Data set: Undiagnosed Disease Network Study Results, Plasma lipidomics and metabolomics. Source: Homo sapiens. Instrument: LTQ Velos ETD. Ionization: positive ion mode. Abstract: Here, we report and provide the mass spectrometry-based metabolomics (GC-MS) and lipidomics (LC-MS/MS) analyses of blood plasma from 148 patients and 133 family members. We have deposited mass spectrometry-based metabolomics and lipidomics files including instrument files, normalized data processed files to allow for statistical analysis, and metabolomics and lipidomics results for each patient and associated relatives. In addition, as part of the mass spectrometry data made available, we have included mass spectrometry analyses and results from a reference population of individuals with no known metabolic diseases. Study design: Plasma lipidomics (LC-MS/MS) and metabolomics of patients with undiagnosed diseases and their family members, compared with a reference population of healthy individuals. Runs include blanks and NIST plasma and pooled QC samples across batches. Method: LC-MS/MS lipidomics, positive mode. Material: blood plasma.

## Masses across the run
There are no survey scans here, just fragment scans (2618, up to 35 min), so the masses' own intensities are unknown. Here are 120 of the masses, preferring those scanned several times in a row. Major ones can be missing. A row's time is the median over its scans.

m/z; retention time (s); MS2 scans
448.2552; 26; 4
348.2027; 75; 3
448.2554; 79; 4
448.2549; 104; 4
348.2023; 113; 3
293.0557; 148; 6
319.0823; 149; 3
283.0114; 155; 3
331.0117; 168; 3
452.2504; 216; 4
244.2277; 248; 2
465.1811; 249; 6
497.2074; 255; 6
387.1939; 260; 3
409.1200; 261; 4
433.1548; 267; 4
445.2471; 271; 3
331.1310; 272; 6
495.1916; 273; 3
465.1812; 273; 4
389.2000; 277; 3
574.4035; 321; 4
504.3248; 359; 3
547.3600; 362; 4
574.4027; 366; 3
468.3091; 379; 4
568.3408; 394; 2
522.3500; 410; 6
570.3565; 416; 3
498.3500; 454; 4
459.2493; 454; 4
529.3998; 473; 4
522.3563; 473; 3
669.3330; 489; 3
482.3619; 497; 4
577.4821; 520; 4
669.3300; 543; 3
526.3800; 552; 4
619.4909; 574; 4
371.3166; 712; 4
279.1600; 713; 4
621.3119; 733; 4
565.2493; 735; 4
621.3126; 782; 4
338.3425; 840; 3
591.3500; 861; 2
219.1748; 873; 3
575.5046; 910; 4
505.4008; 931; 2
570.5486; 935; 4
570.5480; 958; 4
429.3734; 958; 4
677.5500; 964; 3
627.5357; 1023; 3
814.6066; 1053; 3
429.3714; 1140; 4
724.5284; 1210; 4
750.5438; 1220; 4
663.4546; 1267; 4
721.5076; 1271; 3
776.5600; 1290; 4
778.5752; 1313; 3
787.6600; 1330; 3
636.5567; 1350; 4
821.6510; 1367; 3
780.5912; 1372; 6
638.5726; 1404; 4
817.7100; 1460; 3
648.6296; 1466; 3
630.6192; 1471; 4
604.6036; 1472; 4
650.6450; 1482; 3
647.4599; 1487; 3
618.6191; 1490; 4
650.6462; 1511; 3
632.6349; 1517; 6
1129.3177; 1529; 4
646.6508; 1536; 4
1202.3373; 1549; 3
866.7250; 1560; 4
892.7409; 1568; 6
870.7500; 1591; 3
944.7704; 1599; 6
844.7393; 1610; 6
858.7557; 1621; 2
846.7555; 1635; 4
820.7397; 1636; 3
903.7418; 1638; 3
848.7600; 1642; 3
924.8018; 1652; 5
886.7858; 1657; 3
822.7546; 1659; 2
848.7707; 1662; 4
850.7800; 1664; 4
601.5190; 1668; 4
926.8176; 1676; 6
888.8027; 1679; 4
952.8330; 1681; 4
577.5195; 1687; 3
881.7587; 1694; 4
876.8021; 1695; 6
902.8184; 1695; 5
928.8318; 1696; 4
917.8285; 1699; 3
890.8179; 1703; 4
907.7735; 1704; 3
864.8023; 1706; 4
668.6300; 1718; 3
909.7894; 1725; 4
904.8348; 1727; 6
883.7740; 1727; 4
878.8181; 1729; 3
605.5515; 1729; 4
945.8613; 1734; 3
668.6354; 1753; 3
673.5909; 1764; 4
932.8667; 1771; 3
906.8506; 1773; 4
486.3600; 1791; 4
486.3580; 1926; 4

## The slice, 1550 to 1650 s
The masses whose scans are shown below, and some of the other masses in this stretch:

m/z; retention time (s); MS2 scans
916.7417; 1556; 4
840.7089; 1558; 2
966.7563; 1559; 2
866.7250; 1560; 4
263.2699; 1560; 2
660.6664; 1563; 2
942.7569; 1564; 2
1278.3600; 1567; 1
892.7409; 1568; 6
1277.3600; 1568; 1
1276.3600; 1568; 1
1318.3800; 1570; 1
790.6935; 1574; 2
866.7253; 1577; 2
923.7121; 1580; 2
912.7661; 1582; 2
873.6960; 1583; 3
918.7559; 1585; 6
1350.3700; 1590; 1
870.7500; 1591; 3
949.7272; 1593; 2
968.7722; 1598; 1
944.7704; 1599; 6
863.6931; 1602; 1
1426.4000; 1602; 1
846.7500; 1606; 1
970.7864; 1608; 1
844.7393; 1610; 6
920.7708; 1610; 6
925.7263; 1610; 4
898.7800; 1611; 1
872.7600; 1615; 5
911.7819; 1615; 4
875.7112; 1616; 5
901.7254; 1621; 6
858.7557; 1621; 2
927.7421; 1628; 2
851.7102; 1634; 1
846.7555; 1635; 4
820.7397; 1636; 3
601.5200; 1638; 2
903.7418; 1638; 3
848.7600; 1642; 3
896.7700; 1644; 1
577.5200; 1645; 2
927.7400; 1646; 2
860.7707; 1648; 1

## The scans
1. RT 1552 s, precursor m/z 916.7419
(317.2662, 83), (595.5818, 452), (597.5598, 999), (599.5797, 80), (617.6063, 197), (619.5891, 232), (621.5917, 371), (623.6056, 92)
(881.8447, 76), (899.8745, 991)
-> Tentative composition C59H98NO6+. Estimated probability 0.54.
Assigned peaks: 617.6063 C45H77+; 599.5797 C41H75O2+; 597.5598 C41H73O2+; 595.5818 C42H75O+

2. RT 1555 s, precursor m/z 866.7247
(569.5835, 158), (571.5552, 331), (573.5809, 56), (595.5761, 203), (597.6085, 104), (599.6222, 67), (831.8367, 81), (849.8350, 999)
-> Tentative composition C55H96NO6+. A better scan would help confirm this. Much of the strong signal is not assigned to this ion.

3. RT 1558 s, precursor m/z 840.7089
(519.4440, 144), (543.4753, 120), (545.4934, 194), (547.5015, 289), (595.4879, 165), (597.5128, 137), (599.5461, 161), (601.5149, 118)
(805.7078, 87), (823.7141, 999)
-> Tentative composition C53H94NO6+. A better scan would help confirm this.

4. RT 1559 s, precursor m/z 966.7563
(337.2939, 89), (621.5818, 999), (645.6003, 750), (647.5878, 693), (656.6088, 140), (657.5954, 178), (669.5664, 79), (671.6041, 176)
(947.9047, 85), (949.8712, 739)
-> Tentative composition C63H100NO6+. Estimated probability 0.75. Likely class: Glycerolipids.
Assigned peaks: 657.5954 C47H77O+; 656.6088 C44H80O3+•; 647.5878 C41H77NO4+•; 645.6003 C46H77O+; 621.5818 C40H77O4+

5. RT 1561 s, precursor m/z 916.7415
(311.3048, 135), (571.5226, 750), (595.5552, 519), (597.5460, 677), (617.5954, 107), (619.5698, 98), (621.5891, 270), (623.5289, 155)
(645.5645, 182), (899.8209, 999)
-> Tentative composition C59H98NO6+. Estimated probability 0.61.
Assigned peaks: 645.5645 C45H73O2+; 621.5891 C43H75NO+•; 597.5460 C37H73O5+; 571.5226 C42H67+

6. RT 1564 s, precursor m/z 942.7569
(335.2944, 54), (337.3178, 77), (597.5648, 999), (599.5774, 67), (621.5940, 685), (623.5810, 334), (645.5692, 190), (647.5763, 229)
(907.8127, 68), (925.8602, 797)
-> Tentative composition C61H100NO6+.
Assigned peaks: 647.5763 C45H75O2+; 645.5692 C41H75NO4+•; 623.5810 C43H75O2+; 599.5774 C41H75O2+; 597.5648 C41H73O2+; 335.2944 C22H39O2+

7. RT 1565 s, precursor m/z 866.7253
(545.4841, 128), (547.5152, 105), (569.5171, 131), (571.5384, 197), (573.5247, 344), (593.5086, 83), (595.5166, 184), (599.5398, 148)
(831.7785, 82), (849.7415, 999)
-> Tentative composition C55H96NO6+. Much of the strong signal is not assigned to this ion.

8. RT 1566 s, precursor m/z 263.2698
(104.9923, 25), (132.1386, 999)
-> Tentative composition C14H35N2O2+. Estimated probability 0.74.
Assigned peaks: 132.1386 C7H18NO+

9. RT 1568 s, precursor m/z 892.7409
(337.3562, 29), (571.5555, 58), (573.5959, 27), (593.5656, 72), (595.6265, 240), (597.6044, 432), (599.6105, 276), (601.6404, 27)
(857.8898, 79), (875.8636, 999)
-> Tentative composition C57H98NO6+. A better scan would help confirm this. Much of the strong signal is not assigned to this ion.

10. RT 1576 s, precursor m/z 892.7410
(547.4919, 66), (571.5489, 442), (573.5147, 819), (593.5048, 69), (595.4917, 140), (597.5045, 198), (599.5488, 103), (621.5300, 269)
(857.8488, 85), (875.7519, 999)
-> Tentative composition C57H98NO6+. Estimated probability 0.79.
Assigned peaks: 595.4917 C36H67O6+; 573.5147 C37H67NO3+•; 571.5489 C39H71O2+; 547.4919 C32H67O6+

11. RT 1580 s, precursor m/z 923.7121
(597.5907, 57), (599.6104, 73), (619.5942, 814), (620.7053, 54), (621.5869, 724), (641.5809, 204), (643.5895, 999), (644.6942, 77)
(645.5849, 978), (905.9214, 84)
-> Tentative composition C59H96NaO6+.
Assigned peaks: 645.5849 C42H77O4+; 643.5895 C39H79O6+; 599.6104 C40H80NaO+

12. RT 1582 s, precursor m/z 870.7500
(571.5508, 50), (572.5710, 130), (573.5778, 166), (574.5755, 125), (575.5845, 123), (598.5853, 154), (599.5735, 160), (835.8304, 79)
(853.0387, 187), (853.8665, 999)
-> Tentative composition C55H98NO6+. The selected precursor is its M+2 isotope peak.

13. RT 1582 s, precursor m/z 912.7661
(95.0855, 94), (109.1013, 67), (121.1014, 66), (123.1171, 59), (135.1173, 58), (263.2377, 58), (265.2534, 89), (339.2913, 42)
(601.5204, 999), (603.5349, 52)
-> Tentative composition C57H102NO7+.
Assigned peaks: 603.5349 C39H71O4+; 601.5204 C39H69O4+; 339.2913 C21H39O3+; 265.2534 C18H33O+; 263.2377 C18H31O+; 135.1173 C10H15+; 123.1171 C9H15+; 121.1014 C9H13+; 109.1013 C8H13+; 95.0855 C7H11+

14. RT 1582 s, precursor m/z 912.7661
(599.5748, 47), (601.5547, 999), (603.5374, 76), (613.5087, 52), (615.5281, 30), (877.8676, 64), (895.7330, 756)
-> Tentative composition C57H102NO7+.
Assigned peaks: 603.5374 C39H71O4+; 601.5547 C40H73O3+; 599.5748 C41H75O2+

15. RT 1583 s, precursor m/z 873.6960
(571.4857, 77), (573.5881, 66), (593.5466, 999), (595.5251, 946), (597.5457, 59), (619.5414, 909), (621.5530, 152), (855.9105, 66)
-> Ion C55H94NaO6+, likely [M+Na]+ of C55H94O6; structure open. A better scan would help confirm this. Estimated probability 0.91.
Assigned peaks: 619.5414 C41H72NaO2+; 597.5457 C37H73O5+; 593.5466 C36H74NaO4+

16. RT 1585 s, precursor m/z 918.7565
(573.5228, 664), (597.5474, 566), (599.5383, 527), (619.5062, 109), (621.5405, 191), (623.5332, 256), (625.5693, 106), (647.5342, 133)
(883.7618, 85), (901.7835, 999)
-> Tentative composition C59H100NO6+. Estimated probability 0.86.
Assigned peaks: 625.5693 C46H73+; 599.5383 C40H71O3+; 597.5474 C37H73O5+; 573.5228 C38H69O3+

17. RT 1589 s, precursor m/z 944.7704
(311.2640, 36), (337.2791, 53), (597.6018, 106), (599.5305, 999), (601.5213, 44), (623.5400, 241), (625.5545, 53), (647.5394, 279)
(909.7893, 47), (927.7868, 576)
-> Tentative composition C61H102NO6+. Estimated probability 0.87.
Assigned peaks: 647.5394 C44H71O3+; 625.5545 C42H73O3+; 623.5400 C42H71O3+; 601.5213 C39H69O4+; 599.5305 C39H69NO3+•

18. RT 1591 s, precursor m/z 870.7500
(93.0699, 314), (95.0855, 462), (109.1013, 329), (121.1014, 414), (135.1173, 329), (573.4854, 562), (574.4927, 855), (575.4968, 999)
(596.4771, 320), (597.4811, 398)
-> Tentative composition C55H100NO6+. A better scan would help confirm this.

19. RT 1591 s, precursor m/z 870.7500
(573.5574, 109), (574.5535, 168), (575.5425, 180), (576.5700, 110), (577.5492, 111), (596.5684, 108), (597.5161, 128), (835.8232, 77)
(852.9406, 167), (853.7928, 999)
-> Tentative composition C55H98NO6+. The selected precursor is its M+2 isotope peak.

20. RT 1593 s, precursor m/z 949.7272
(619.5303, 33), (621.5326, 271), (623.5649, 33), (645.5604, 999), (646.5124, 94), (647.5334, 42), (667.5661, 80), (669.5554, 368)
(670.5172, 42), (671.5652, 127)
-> Tentative composition C61H98NaO6+.
Assigned peaks: 671.5652 C43H75O5+

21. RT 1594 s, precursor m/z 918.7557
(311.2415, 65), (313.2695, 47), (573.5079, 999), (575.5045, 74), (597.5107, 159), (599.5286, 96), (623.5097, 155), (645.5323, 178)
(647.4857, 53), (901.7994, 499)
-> Ion C59H100NO6+, likely [M+NH4]+ of C59H96O6; structure open. Estimated probability 1.00. Likely class: Glycerolipids.
Assigned peaks: 645.5323 C40H71NO5+•; 597.5107 C36H69O6+; 575.5045 C37H67O4+; 573.5079 C34H69O6+

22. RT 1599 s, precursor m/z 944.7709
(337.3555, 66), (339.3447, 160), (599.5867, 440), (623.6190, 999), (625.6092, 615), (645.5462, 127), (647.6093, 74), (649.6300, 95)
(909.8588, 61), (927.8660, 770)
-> Ion formula C61H102NO6+; adduct and structure open. A better scan would help confirm this.

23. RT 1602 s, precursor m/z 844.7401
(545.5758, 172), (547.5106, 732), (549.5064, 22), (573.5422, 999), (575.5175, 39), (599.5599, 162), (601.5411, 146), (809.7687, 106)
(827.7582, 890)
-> Ion formula C53H98NO6+; adduct and structure open. A better scan would help confirm this.

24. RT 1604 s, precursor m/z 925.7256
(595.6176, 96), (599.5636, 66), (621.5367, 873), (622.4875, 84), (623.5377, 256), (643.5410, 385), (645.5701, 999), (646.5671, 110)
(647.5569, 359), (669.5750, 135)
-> Ion formula C59H98NaO6+; adduct and structure open. Estimated probability 0.93. Likely class: Glycerolipids. A better scan would help confirm this.
Assigned peaks: 643.5410 C43H72NaO2+; 623.5377 C40H72NaO3+; 599.5636 C37H75O5+

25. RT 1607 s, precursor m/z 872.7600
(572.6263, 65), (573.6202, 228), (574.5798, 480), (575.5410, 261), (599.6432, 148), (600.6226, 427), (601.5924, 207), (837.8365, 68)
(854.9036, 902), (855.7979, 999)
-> Tentative composition C55H100NO6+. The selected precursor is its M+2 isotope peak.

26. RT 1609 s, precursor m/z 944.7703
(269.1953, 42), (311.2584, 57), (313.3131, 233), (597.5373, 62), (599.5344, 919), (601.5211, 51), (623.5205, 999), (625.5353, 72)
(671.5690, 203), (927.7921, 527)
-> Tentative composition C61H102NO6+.

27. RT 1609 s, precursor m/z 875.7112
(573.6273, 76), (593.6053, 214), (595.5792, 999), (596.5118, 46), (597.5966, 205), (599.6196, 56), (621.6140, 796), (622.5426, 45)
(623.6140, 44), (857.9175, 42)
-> Tentative composition C55H96NaO6+.
Assigned peaks: 595.5792 C40H76NaO+; 593.6053 C43H77+

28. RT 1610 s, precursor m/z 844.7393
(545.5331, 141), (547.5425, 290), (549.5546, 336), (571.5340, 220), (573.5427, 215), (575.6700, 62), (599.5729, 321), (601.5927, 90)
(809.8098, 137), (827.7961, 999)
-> Ion formula C53H98NO6+; adduct and structure open. A better scan would help confirm this. Much of the strong signal is not assigned to this ion.

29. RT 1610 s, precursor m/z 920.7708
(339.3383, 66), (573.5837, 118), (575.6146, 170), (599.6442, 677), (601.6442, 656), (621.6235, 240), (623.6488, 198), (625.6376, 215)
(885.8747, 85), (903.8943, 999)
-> Tentative composition C59H102NO6+.

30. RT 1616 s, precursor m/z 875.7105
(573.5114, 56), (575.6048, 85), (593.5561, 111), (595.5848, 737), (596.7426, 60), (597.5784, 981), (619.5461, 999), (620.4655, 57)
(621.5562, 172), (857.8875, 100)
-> Ion C55H96NaO6+, likely [M+Na]+ of C55H96O6; structure open. A better scan would help confirm this. Estimated probability 0.91.
Assigned peaks: 621.5562 C41H74NaO2+; 595.5848 C42H75O+; 573.5114 C34H69O6+

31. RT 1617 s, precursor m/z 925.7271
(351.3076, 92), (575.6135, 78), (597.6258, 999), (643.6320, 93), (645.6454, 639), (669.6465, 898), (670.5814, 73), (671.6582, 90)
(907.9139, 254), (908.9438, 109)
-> Ion formula C59H98NaO6+; adduct and structure open. A better scan would help confirm this.

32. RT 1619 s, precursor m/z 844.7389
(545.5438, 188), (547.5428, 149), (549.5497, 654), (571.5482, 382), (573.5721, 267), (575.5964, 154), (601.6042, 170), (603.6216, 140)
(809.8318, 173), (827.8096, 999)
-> Ion formula C53H98NO6+; adduct and structure open. A better scan would help confirm this.

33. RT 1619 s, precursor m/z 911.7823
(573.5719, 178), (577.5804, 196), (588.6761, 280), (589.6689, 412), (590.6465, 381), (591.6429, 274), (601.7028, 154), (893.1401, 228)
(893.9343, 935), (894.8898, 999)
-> Tentative composition C57H103N2O6+. Another ion of the same compound would help confirm this.

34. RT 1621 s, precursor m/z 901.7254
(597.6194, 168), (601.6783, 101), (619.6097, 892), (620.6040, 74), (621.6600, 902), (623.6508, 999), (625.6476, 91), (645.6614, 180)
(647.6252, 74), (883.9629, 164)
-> Ion formula C57H98NaO6+; adduct and structure open. A better scan would help confirm this.

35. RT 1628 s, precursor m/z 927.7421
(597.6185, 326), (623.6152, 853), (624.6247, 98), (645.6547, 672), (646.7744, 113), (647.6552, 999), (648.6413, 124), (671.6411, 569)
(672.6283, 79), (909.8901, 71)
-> Ion formula C59H100NaO6+; adduct and structure open. Estimated probability 0.95. Likely class: Glycerolipids. A better scan would help confirm this.
Assigned peaks: 623.6152 C44H79O+; 597.6185 C39H81O3+

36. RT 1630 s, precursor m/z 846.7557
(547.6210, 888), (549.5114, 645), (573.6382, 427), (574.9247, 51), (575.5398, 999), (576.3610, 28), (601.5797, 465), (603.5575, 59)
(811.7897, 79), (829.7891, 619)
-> Tentative composition C53H100NO6+. Estimated probability 0.80.
Assigned peaks: 603.5575 C36H75O6+; 601.5797 C37H77O5+; 575.5398 C38H71O3+; 547.6210 C39H79+

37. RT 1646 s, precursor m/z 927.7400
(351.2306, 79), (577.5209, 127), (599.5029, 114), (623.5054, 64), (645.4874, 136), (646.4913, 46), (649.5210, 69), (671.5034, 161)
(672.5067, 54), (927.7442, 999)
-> Tentative composition C59H100NaO6+.
Assigned peaks: 927.7442 C59H100NaO6+ precursor; 671.5034 C43H68NaO4+; 351.2306 C22H32NaO2+

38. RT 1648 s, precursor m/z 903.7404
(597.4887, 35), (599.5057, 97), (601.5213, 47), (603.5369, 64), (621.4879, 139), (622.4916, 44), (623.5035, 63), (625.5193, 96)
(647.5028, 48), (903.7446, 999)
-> Ion C57H100NaO6+, likely [M+Na]+ of C57H100O6; structure open. Estimated probability 0.94.
Assigned peaks: 903.7446 C57H100NaO6+ precursor; 647.5028 C41H68NaO4+; 599.5057 C39H67O4+

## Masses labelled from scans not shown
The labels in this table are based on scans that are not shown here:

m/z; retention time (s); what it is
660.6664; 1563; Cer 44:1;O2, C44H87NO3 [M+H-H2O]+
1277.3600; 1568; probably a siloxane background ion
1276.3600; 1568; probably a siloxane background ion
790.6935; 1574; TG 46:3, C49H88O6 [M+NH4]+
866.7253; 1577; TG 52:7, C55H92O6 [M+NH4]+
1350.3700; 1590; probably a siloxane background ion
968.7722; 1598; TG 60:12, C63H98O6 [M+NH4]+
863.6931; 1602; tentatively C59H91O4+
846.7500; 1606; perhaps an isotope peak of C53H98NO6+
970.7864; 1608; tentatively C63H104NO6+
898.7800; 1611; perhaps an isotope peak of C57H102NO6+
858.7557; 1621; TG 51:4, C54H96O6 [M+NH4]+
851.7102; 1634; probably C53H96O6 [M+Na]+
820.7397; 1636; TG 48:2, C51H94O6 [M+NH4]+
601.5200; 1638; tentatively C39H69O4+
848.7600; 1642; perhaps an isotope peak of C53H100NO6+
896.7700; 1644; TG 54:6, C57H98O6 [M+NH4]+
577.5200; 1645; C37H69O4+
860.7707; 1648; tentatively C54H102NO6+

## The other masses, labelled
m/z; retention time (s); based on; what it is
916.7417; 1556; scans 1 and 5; tentatively C59H98NO6+
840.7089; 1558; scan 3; tentatively C53H94NO6+
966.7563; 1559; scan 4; tentatively C63H100NO6+
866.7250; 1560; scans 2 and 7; tentatively C55H96NO6+ (the spectrum may be mixed)
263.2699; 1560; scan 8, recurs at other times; tentatively C14H35N2O2+ (perhaps background, or a peak's tail)
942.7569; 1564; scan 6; tentatively C61H100NO6+
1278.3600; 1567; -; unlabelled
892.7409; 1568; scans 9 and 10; tentatively C57H98NO6+ (the spectrum may be mixed)
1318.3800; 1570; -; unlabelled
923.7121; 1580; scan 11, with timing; probably [M+Na]+ of the molecule that gives 918.7559 (C59H96O6)
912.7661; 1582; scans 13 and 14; tentatively C57H102NO7+
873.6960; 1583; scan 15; probably C55H94O6 [M+Na]+
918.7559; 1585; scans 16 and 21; probably C59H96O6 [M+NH4]+
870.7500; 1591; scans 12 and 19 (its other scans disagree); perhaps an isotope peak of C55H98NO6+
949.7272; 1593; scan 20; tentatively C61H98NaO6+
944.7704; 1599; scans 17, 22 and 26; tentatively C61H102NO6+
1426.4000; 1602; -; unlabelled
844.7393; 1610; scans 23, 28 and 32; probably C53H98NO6+
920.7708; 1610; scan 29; tentatively C59H102NO6+
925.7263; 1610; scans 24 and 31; probably C59H98NaO6+
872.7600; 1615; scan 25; perhaps an isotope peak of C55H100NO6+
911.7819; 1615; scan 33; tentatively C57H103N2O6+
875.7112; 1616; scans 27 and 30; probably C55H96O6 [M+Na]+
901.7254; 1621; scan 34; probably C57H98NaO6+
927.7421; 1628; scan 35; probably C59H100NaO6+
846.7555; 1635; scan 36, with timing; probably [M+NH4]+ of the molecule that gives 851.7102 (C53H96O6)
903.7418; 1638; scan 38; probably C57H100O6 [M+Na]+
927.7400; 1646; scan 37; tentatively C59H100NaO6+

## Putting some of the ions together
- At 1585 s, 2 masses probably come from one molecule, C59H96O6: 918.7559 [M+NH4]+ and 923.7121 [M+Na]+.
- At 1634 s, 2 masses probably come from one molecule, C53H96O6: 851.7102 [M+Na]+ and 846.7555 [M+NH4]+.